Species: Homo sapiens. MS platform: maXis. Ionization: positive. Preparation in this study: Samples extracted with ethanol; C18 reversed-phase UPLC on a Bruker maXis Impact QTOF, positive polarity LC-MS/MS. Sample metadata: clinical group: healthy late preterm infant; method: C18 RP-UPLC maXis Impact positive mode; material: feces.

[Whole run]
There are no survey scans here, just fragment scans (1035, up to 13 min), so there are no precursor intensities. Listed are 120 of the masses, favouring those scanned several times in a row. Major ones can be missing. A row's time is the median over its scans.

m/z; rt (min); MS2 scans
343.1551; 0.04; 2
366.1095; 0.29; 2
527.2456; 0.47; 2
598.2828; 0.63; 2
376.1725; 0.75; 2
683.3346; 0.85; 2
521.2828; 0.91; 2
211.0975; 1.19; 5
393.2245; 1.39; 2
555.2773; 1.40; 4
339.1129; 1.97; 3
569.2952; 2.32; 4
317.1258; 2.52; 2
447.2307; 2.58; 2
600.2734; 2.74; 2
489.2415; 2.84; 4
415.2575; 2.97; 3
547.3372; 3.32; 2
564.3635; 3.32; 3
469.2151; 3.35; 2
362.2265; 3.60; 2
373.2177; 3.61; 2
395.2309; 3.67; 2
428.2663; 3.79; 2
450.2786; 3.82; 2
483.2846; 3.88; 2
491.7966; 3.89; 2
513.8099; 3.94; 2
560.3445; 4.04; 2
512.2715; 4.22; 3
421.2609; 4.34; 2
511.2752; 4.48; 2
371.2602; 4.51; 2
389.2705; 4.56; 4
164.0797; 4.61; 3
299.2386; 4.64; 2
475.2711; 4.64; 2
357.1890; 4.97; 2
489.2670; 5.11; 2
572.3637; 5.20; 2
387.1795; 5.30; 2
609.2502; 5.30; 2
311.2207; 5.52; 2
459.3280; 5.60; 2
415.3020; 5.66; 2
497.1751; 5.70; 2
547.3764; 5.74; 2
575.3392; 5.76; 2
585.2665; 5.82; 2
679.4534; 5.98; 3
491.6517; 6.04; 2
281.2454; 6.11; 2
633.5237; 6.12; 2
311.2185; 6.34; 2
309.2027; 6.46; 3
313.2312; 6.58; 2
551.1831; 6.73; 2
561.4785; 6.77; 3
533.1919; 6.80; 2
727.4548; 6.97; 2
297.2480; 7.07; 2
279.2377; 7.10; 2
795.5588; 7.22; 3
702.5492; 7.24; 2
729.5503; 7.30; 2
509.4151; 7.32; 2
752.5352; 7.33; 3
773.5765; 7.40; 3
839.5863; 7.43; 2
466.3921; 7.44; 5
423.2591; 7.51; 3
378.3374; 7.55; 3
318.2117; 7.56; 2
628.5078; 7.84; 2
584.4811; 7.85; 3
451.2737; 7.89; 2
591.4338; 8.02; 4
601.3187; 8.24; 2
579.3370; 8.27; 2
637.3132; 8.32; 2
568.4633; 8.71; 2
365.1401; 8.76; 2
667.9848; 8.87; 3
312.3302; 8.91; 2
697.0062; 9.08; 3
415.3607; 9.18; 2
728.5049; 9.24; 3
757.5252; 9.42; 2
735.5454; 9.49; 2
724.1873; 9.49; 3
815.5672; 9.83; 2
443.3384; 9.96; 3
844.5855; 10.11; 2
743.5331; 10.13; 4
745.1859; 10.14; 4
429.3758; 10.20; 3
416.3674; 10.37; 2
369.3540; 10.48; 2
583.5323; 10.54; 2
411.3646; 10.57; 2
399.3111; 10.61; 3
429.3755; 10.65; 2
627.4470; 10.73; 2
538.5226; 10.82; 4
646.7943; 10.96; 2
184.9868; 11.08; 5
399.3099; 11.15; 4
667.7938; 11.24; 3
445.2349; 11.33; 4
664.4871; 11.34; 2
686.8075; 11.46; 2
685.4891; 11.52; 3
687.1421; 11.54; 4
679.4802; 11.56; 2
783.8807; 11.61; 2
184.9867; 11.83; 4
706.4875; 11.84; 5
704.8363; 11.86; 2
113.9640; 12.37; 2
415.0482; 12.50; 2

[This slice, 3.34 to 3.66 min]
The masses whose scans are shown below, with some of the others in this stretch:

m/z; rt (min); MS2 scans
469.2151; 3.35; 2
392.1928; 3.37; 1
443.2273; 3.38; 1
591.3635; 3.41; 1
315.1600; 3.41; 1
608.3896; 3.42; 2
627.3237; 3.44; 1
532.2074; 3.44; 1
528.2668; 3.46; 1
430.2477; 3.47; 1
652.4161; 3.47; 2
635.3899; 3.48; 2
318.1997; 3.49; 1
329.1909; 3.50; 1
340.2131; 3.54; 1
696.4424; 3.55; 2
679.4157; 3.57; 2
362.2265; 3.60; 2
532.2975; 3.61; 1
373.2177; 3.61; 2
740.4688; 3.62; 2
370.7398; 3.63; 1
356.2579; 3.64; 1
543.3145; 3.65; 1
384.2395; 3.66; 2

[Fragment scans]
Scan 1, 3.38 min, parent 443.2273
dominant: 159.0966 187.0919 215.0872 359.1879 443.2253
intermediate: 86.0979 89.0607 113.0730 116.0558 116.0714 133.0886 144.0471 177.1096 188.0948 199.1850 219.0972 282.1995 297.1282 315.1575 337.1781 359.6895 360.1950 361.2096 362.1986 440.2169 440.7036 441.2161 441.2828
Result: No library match. No confident formula. Small ions: 116.0714 C5H10NO2+, 113.0730 C5H9N2O+, 89.0607 C4H9O2+, 86.0979 C5H12N+. Possible markers: 89.0607 (polyethylene glycol unit), 86.0979 (leucine or isoleucine immonium).

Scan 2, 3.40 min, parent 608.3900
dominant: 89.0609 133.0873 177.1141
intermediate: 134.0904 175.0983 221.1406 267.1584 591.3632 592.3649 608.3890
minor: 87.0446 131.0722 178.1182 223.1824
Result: Tentative: HO-PEG13-OH (C26H54O14, [M+NH4]+), OCCOCCOCCOCCOCCOCCOCCOCCOCCOCCOCCOCCOCCO, or a close isomer.
Peaks:
  87.0446: C4H7O2+
  89.0609: C4H9O2+
  133.0873: C6H13O3+
  177.1141: C8H17O4+
  221.1406: C10H21O5+
  608.3890: C26H58NO14+ precursor

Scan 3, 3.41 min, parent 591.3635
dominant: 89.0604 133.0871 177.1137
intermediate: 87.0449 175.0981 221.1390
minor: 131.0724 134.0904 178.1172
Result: Appears at about the same time as scan 2, and together they fit one molecule, C26H54O14, as [M+NH4]+ there and [M+H]+ here. Neutral formula C26H54O14 ([M+H]+); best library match HO-PEG13-OH, SMILES OCCOCCOCCOCCOCCOCCOCCOCCOCCOCCOCCOCCOCCO.
Peaks:
  87.0449: C4H7O2+
  89.0604: C4H9O2+ from *CCOCCO
  131.0724: C6H11O3+
  133.0871: C6H13O3+ from *CCOCCOCCO
  175.0981: C8H15O4+
  177.1137: C8H17O4+ from *CCOCCOCCOCCO
  221.1390: C10H21O5+ from *CCOCCOCCOCCOCCO

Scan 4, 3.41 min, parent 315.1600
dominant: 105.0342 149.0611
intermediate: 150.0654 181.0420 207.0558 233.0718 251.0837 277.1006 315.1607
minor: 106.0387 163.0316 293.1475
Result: Ion formula probably C19H23O4+.
Peaks:
  105.0342: C7H5O+
  149.0611: C9H9O2+
  315.1607: C19H23O4+ precursor

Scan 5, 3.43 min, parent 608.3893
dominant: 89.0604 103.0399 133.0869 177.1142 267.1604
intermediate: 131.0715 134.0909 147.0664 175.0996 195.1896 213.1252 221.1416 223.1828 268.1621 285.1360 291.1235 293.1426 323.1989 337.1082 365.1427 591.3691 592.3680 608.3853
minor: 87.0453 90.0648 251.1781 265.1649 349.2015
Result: Appears at about the same time as scan 3, and together they fit one molecule, C26H54O14, as [M+H]+ there and [M+NH4]+ here. Tentatively HO-PEG13-OH, OCCOCCOCCOCCOCCOCCOCCOCCOCCOCCOCCOCCOCCO (C26H54O14, [M+NH4]+). Likely class: Organooxygen compounds.
Peaks:
  87.0453: C4H7O2+
  89.0604: C4H9O2+
  103.0399: C4H7O3+
  131.0715: C6H11O3+
  133.0869: C6H13O3+
  147.0664: C6H11O4+
  177.1142: C8H17O4+
  251.1781: C19H23+
  265.1649: C12H25O6+
  267.1604: C15H23O4+
  285.1360: C14H21O6+
  291.1235: C16H19O5+
  323.1989: C22H27O2+
  608.3853: C26H58NO14+ precursor
Chance of each structure for C26H54O14 [M+NH4]+:
  HO-PEG13-OH, OCCOCCOCCOCCOCCOCCOCCOCCOCCOCCOCCOCCOCCO: 59%
  other: 41%

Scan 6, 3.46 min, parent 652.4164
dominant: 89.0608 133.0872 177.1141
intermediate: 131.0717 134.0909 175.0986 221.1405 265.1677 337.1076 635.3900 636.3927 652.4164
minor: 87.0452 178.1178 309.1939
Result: Tentative: HO-PEG14-OH (C28H58O15, [M+NH4]+), OCCOCCOCCOCCOCCOCCOCCOCCOCCOCCOCCOCCOCCOCCO, or a close isomer.
Peaks:
  87.0452: C4H7O2+
  89.0608: C4H9O2+
  131.0717: C6H11O3+
  133.0872: C6H13O3+
  175.0986: C8H15O4+
  177.1141: C8H17O4+
  221.1405: C10H21O5+
  265.1677: C12H25O6+
  309.1939: C14H29O7+
  635.3900: C28H59O15+ loss of NH3
  652.4164: C28H62NO15+ precursor

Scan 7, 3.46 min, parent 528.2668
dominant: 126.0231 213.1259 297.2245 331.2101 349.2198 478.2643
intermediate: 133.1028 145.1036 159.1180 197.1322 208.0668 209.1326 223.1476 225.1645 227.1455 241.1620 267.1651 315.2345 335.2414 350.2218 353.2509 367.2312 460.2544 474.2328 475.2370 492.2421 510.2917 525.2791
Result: C26H42NO8S+; most likely C26H41NO8S as [M+H]+. No structure assigned. Likely class: Steroids and steroid derivatives.
Peaks:
  126.0231: C2H8NO3S+
  133.1028: C10H13+
  159.1180: C12H15+
  197.1322: C15H17+
  208.0668: C7H14NO4S+
  209.1326: C16H17+
  213.1259: C15H17O+
  223.1476: C17H19+
  225.1645: C17H21+
  267.1651: C12H27O4S+
  474.2328: C26H36NO5S+ loss of 3 H2O
  475.2370: C23H39O8S+ loss of C3H3N
  492.2421: C26H38NO6S+ loss of 2 H2O

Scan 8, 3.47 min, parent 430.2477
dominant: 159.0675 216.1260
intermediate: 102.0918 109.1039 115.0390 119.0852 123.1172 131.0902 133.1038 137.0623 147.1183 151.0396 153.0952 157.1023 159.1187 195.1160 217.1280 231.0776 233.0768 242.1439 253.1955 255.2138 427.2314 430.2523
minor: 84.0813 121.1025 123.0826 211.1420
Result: C21H36NO8+; most likely C21H35NO8 as [M+H]+. No structure assigned. A better scan would help confirm this.
Peaks:
  84.0813: C5H10N+
  102.0918: C5H12NO+
  115.0390: C5H7O3+
  119.0852: C9H11+
  121.1025: C9H13+
  123.0826: C8H11O+
  123.1172: C9H15+
  147.1183: C11H15+
  151.0396: C8H7O3+
  157.1023: C12H13+
  159.0675: C7H11O4+
  159.1187: C12H15+
  195.1160: C15H15+
  216.1260: C10H18NO4+
  253.1955: C19H25+
  255.2138: C19H27+
Chance of each structure for C21H35NO8 [M+H]+:
  COC(=O)CCC(=O)OCCN1C(C)(C)CC(OC(=O)CCC(=O)OC)CC1(C)C: 25%
  CC1(C)CC(OC(=O)CCCC(=O)O)CC(C)(C)N1CCOC(=O)CCCC(=O)O (in silico): 5%
  other: 70%

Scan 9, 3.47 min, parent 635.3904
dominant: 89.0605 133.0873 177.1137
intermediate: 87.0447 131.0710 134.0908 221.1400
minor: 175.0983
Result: Appears at about the same time as scan 6, and together they fit one molecule, C28H58O15, as [M+NH4]+ there and [M+H]+ here. [M+H]+ of C28H58O15, probably HO-PEG14-OH, OCCOCCOCCOCCOCCOCCOCCOCCOCCOCCOCCOCCOCCOCCO. Likely class: Organooxygen compounds.
Peaks:
  87.0447: C4H7O2+
  89.0605: C4H9O2+ from *CCOCCO
  131.0710: C6H11O3+
  133.0873: C6H13O3+ from *CCOCCOCCO
  175.0983: C8H15O4+
  177.1137: C8H17O4+ from *CCOCCOCCOCCO
  221.1400: C10H21O5+ from *CCOCCOCCOCCOCCO
Chance of each structure for C28H58O15 [M+H]+:
  HO-PEG14-OH, OCCOCCOCCOCCOCCOCCOCCOCCOCCOCCOCCOCCOCCOCCO: 81%
  other: 19%

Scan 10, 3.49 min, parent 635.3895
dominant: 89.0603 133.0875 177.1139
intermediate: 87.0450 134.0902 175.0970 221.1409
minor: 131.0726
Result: Elutes with scan 6, and together they fit one molecule, C28H58O15, as [M+NH4]+ there and [M+H]+ here. [M+H]+ of C28H58O15, probably HO-PEG14-OH, OCCOCCOCCOCCOCCOCCOCCOCCOCCOCCOCCOCCOCCOCCO.
Peaks:
  87.0450: C4H7O2+
  89.0603: C4H9O2+ from *CCOCCO
  131.0726: C6H11O3+
  133.0875: C6H13O3+ from *CCOCCOCCO
  175.0970: C8H15O4+
  177.1139: C8H17O4+ from *CCOCCOCCOCCO
  221.1409: C10H21O5+ from *CCOCCOCCOCCOCCO
Chance of each structure for C28H58O15 [M+H]+:
  HO-PEG14-OH, OCCOCCOCCOCCOCCOCCOCCOCCOCCOCCOCCOCCOCCOCCO: 79%
  other: 21%

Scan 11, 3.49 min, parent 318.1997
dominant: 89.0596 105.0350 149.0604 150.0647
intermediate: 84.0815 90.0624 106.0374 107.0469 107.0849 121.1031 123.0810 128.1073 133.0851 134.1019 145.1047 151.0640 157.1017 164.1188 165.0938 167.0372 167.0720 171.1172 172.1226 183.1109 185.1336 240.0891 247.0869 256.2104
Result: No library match. No confident formula. Small ions: 121.1031 C9H13+, 89.0596 C4H9O2+, 84.0815 C5H10N+. Possible markers: 89.0596 (polyethylene glycol unit).

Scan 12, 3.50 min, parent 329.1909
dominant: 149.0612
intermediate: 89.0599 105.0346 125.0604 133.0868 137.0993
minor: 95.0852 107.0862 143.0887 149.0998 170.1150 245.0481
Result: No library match. Candidate ion formulas, none certain: C16H29N2O3S+, score 0.23. Small ions: 89.0599 C4H9O2+.

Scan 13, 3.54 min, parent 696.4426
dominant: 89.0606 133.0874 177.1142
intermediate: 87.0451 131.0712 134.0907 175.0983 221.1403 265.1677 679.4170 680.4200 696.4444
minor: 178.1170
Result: [M+NH4]+ of C30H62O16, probably HO-PEG15-OH, OCCOCCOCCOCCOCCOCCOCCOCCOCCOCCOCCOCCOCCOCCOCCO. A better scan would help confirm this.
Peaks:
  87.0451: C4H7O2+
  89.0606: C4H9O2+ from *CCOCCO
  131.0712: C6H11O3+
  133.0874: C6H13O3+ from *CCOCCOCCO
  175.0983: C8H15O4+
  177.1142: C8H17O4+ from *CCOCCOCCOCCO
  221.1403: C10H21O5+ from *CCOCCOCCOCCOCCO
  265.1677: C12H25O6+ from *CCOCCOCCOCCOCCOCCO
  679.4170: C30H63O16+ loss of NH3
  696.4444: C30H66NO16+ precursor
Chance of each structure for C30H62O16 [M+NH4]+:
  HO-PEG15-OH, OCCOCCOCCOCCOCCOCCOCCOCCOCCOCCOCCOCCOCCOCCOCCO: 74%
  other: 26%

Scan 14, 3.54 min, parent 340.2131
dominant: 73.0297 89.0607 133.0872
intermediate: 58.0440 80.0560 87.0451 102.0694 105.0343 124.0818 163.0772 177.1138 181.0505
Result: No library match. Candidate ion formulas, none certain: C18H30NO5+, score 0.69. Assuming C18H30NO5+: fragments: 181.0505 C9H9O4+, 163.0772 C10H11O2+, 105.0343 C7H5O+, 87.0451 C4H7O2+, 73.0297 C3H5O2+.

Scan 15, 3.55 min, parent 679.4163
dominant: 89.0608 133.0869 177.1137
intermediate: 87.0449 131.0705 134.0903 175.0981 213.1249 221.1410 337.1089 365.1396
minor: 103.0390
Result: Elutes with scan 13, and together they fit one molecule, C30H62O16, as [M+NH4]+ there and [M+H]+ here. Tentatively HO-PEG15-OH, OCCOCCOCCOCCOCCOCCOCCOCCOCCOCCOCCOCCOCCOCCOCCO (C30H62O16, [M+H]+).
Peaks:
  87.0449: C4H7O2+
  89.0608: C4H9O2+
  103.0390: C4H7O3+
  131.0705: C6H11O3+
  133.0869: C6H13O3+
  175.0981: C8H15O4+
  177.1137: C8H17O4+
  221.1410: C10H21O5+
Chance of each structure for C30H62O16 [M+H]+:
  HO-PEG15-OH, OCCOCCOCCOCCOCCOCCOCCOCCOCCOCCOCCOCCOCCOCCOCCO: 60%
  other: 40%

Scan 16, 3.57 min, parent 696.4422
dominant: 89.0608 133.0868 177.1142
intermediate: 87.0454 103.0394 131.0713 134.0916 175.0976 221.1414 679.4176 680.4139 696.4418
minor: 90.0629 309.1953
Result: [M+NH4]+ of C30H62O16, probably HO-PEG15-OH, OCCOCCOCCOCCOCCOCCOCCOCCOCCOCCOCCOCCOCCOCCOCCO. A better scan would help confirm this.
Peaks:
  87.0454: C4H7O2+
  89.0608: C4H9O2+ from *CCOCCO
  103.0394: C4H7O3+
  131.0713: C6H11O3+
  133.0868: C6H13O3+ from *CCOCCOCCO
  175.0976: C8H15O4+
  177.1142: C8H17O4+ from *CCOCCOCCOCCO
  679.4176: C30H63O16+ loss of NH3
  680.4139: C29H62NO16+ loss of CH4
  696.4418: C30H66NO16+ precursor
Chance of each structure for C30H62O16 [M+NH4]+:
  HO-PEG15-OH, OCCOCCOCCOCCOCCOCCOCCOCCOCCOCCOCCOCCOCCOCCOCCO: 72%
  other: 28%

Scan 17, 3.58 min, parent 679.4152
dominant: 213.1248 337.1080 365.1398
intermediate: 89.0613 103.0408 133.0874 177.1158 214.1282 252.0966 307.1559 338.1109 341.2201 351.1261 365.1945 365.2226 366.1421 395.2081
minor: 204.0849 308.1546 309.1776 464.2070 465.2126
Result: Appears at about the same time as scan 13, and together they fit one molecule, C30H62O16, as [M+NH4]+ there and [M+H]+ here. So this ion is probably C30H63O16+.

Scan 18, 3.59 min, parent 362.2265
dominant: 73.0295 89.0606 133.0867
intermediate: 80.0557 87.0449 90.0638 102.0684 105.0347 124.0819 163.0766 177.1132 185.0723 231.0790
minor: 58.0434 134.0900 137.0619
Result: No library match. No confident formula. Small ions: 89.0606 C4H9O2+, 87.0449 C4H7O2+, 73.0295 C3H5O2+. Possible markers: 89.0606 (polyethylene glycol unit).

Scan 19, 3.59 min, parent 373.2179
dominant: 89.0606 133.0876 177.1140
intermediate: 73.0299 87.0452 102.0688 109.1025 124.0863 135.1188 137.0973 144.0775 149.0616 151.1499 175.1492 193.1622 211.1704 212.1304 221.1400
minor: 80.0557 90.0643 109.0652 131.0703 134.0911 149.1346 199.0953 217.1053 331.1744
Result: Reads as magnesium adduct ion (MgC17H35NO4S+).

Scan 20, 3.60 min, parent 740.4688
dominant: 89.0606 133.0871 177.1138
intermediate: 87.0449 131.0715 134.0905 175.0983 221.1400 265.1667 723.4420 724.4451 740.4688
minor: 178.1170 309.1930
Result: Tentatively HO-PEG16-OH, OCCOCCOCCOCCOCCOCCOCCOCCOCCOCCOCCOCCOCCOCCOCCOCCO (C32H66O17, [M+NH4]+).
Peaks:
  87.0449: C4H7O2+
  89.0606: C4H9O2+
  131.0715: C6H11O3+
  133.0871: C6H13O3+
  175.0983: C8H15O4+
  177.1138: C8H17O4+
  221.1400: C10H21O5+
  265.1667: C12H25O6+
  309.1930: C14H29O7+
  723.4420: C32H67O17+ loss of NH3
  740.4688: C32H70NO17+ precursor
Chance of each structure for C32H66O17 [M+NH4]+:
  HO-PEG16-OH, OCCOCCOCCOCCOCCOCCOCCOCCOCCOCCOCCOCCOCCOCCOCCOCCO: 69%
  other: 31%

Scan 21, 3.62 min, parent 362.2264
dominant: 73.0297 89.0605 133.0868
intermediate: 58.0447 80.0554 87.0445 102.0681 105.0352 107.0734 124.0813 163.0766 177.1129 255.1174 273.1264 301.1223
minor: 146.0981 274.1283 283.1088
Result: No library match. No confident formula. Small ions: 89.0605 C4H9O2+, 87.0445 C4H7O2+, 73.0297 C3H5O2+. Possible markers: 89.0605 (polyethylene glycol unit).

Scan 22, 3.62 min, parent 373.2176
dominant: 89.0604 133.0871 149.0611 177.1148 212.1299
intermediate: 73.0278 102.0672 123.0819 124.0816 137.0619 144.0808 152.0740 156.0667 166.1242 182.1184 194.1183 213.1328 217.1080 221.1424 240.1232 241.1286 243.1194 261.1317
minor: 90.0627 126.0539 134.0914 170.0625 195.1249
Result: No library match. Candidate ion formulas, none certain: C18H33N2O4S+, score 0.16. Small ions: 89.0604 C4H9O2+, 73.0278 C3H5O2+. Possible markers: 89.0604 (polyethylene glycol unit).

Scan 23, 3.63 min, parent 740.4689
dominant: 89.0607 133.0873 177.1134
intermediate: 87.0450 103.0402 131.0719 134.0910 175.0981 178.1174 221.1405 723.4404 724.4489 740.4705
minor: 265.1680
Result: Tentatively HO-PEG16-OH, OCCOCCOCCOCCOCCOCCOCCOCCOCCOCCOCCOCCOCCOCCOCCOCCO (C32H66O17, [M+NH4]+).
Peaks:
  87.0450: C4H7O2+
  89.0607: C4H9O2+
  103.0402: C4H7O3+
  131.0719: C6H11O3+
  133.0873: C6H13O3+
  175.0981: C8H15O4+
  177.1134: C8H17O4+
  221.1405: C10H21O5+
  723.4404: C32H67O17+ loss of NH3
  740.4705: C32H70NO17+ precursor
Chance of each structure for C32H66O17 [M+NH4]+:
  HO-PEG16-OH, OCCOCCOCCOCCOCCOCCOCCOCCOCCOCCOCCOCCOCCOCCOCCOCCO: 68%
  other: 32%

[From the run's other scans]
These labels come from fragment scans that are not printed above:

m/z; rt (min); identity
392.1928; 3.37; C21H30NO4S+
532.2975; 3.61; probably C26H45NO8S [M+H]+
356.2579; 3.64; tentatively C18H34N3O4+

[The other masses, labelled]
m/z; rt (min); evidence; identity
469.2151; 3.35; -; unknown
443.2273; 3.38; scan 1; unknown
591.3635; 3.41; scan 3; putatively HO-PEG13-OH, C26H54O14 [M+H]+, usually a lab contaminant
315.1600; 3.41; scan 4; tentatively C19H23O4+
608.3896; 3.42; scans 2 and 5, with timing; probably [M+NH4]+ of the molecule that gives 591.3635 (putatively HO-PEG13-OH), usually a lab contaminant
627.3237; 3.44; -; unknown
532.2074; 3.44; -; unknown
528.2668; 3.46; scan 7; probably C26H41NO8S [M+H]+
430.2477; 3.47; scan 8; probably C21H35NO8 [M+H]+
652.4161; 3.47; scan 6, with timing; probably [M+NH4]+ of the molecule that gives 635.3899 (likely HO-PEG14-OH), usually a lab contaminant
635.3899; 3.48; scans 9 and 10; likely HO-PEG14-OH, C28H58O15 [M+H]+, usually a lab contaminant
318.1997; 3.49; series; likely an ethoxylated polymer, one of a series 44.026 Da apart in neutral mass
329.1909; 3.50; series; likely an ethoxylated polymer, one of a series 44.026 Da apart in neutral mass
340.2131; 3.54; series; likely an ethoxylated polymer, one of a series 44.026 Da apart in neutral mass
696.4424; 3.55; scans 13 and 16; likely HO-PEG15-OH, C30H62O16 [M+NH4]+, usually a lab contaminant
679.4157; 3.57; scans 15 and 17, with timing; probably [M+H]+ of the molecule that gives 696.4424 (likely HO-PEG15-OH), usually a lab contaminant
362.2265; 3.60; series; likely an ethoxylated polymer, one of a series 44.026 Da apart in neutral mass
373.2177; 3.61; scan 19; probably a magnesium adduct ion, in a PEG-type series, so probably a contaminant
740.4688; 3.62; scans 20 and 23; tentatively HO-PEG16-OH, C32H66O17 [M+NH4]+, usually a lab contaminant
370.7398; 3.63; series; likely an ethoxylated polymer, one of a series 44.026 Da apart in neutral mass
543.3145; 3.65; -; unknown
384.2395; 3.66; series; likely an ethoxylated polymer, one of a series 44.026 Da apart in neutral mass

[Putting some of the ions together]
- At 3.41 min, 2 masses probably come from one molecule, putatively HO-PEG13-OH (C26H54O14), usually a lab contaminant: 591.3635 [M+H]+ and 608.3896 [M+NH4]+.
- At 3.48 min, 2 masses probably come from one molecule, likely HO-PEG14-OH (C28H58O15), usually a lab contaminant: 635.3899 [M+H]+ and 652.4161 [M+NH4]+.
- At 3.55 min, 2 masses probably come from one molecule, likely HO-PEG15-OH (C30H62O16), usually a lab contaminant: 696.4424 [M+NH4]+ and 679.4157 [M+H]+.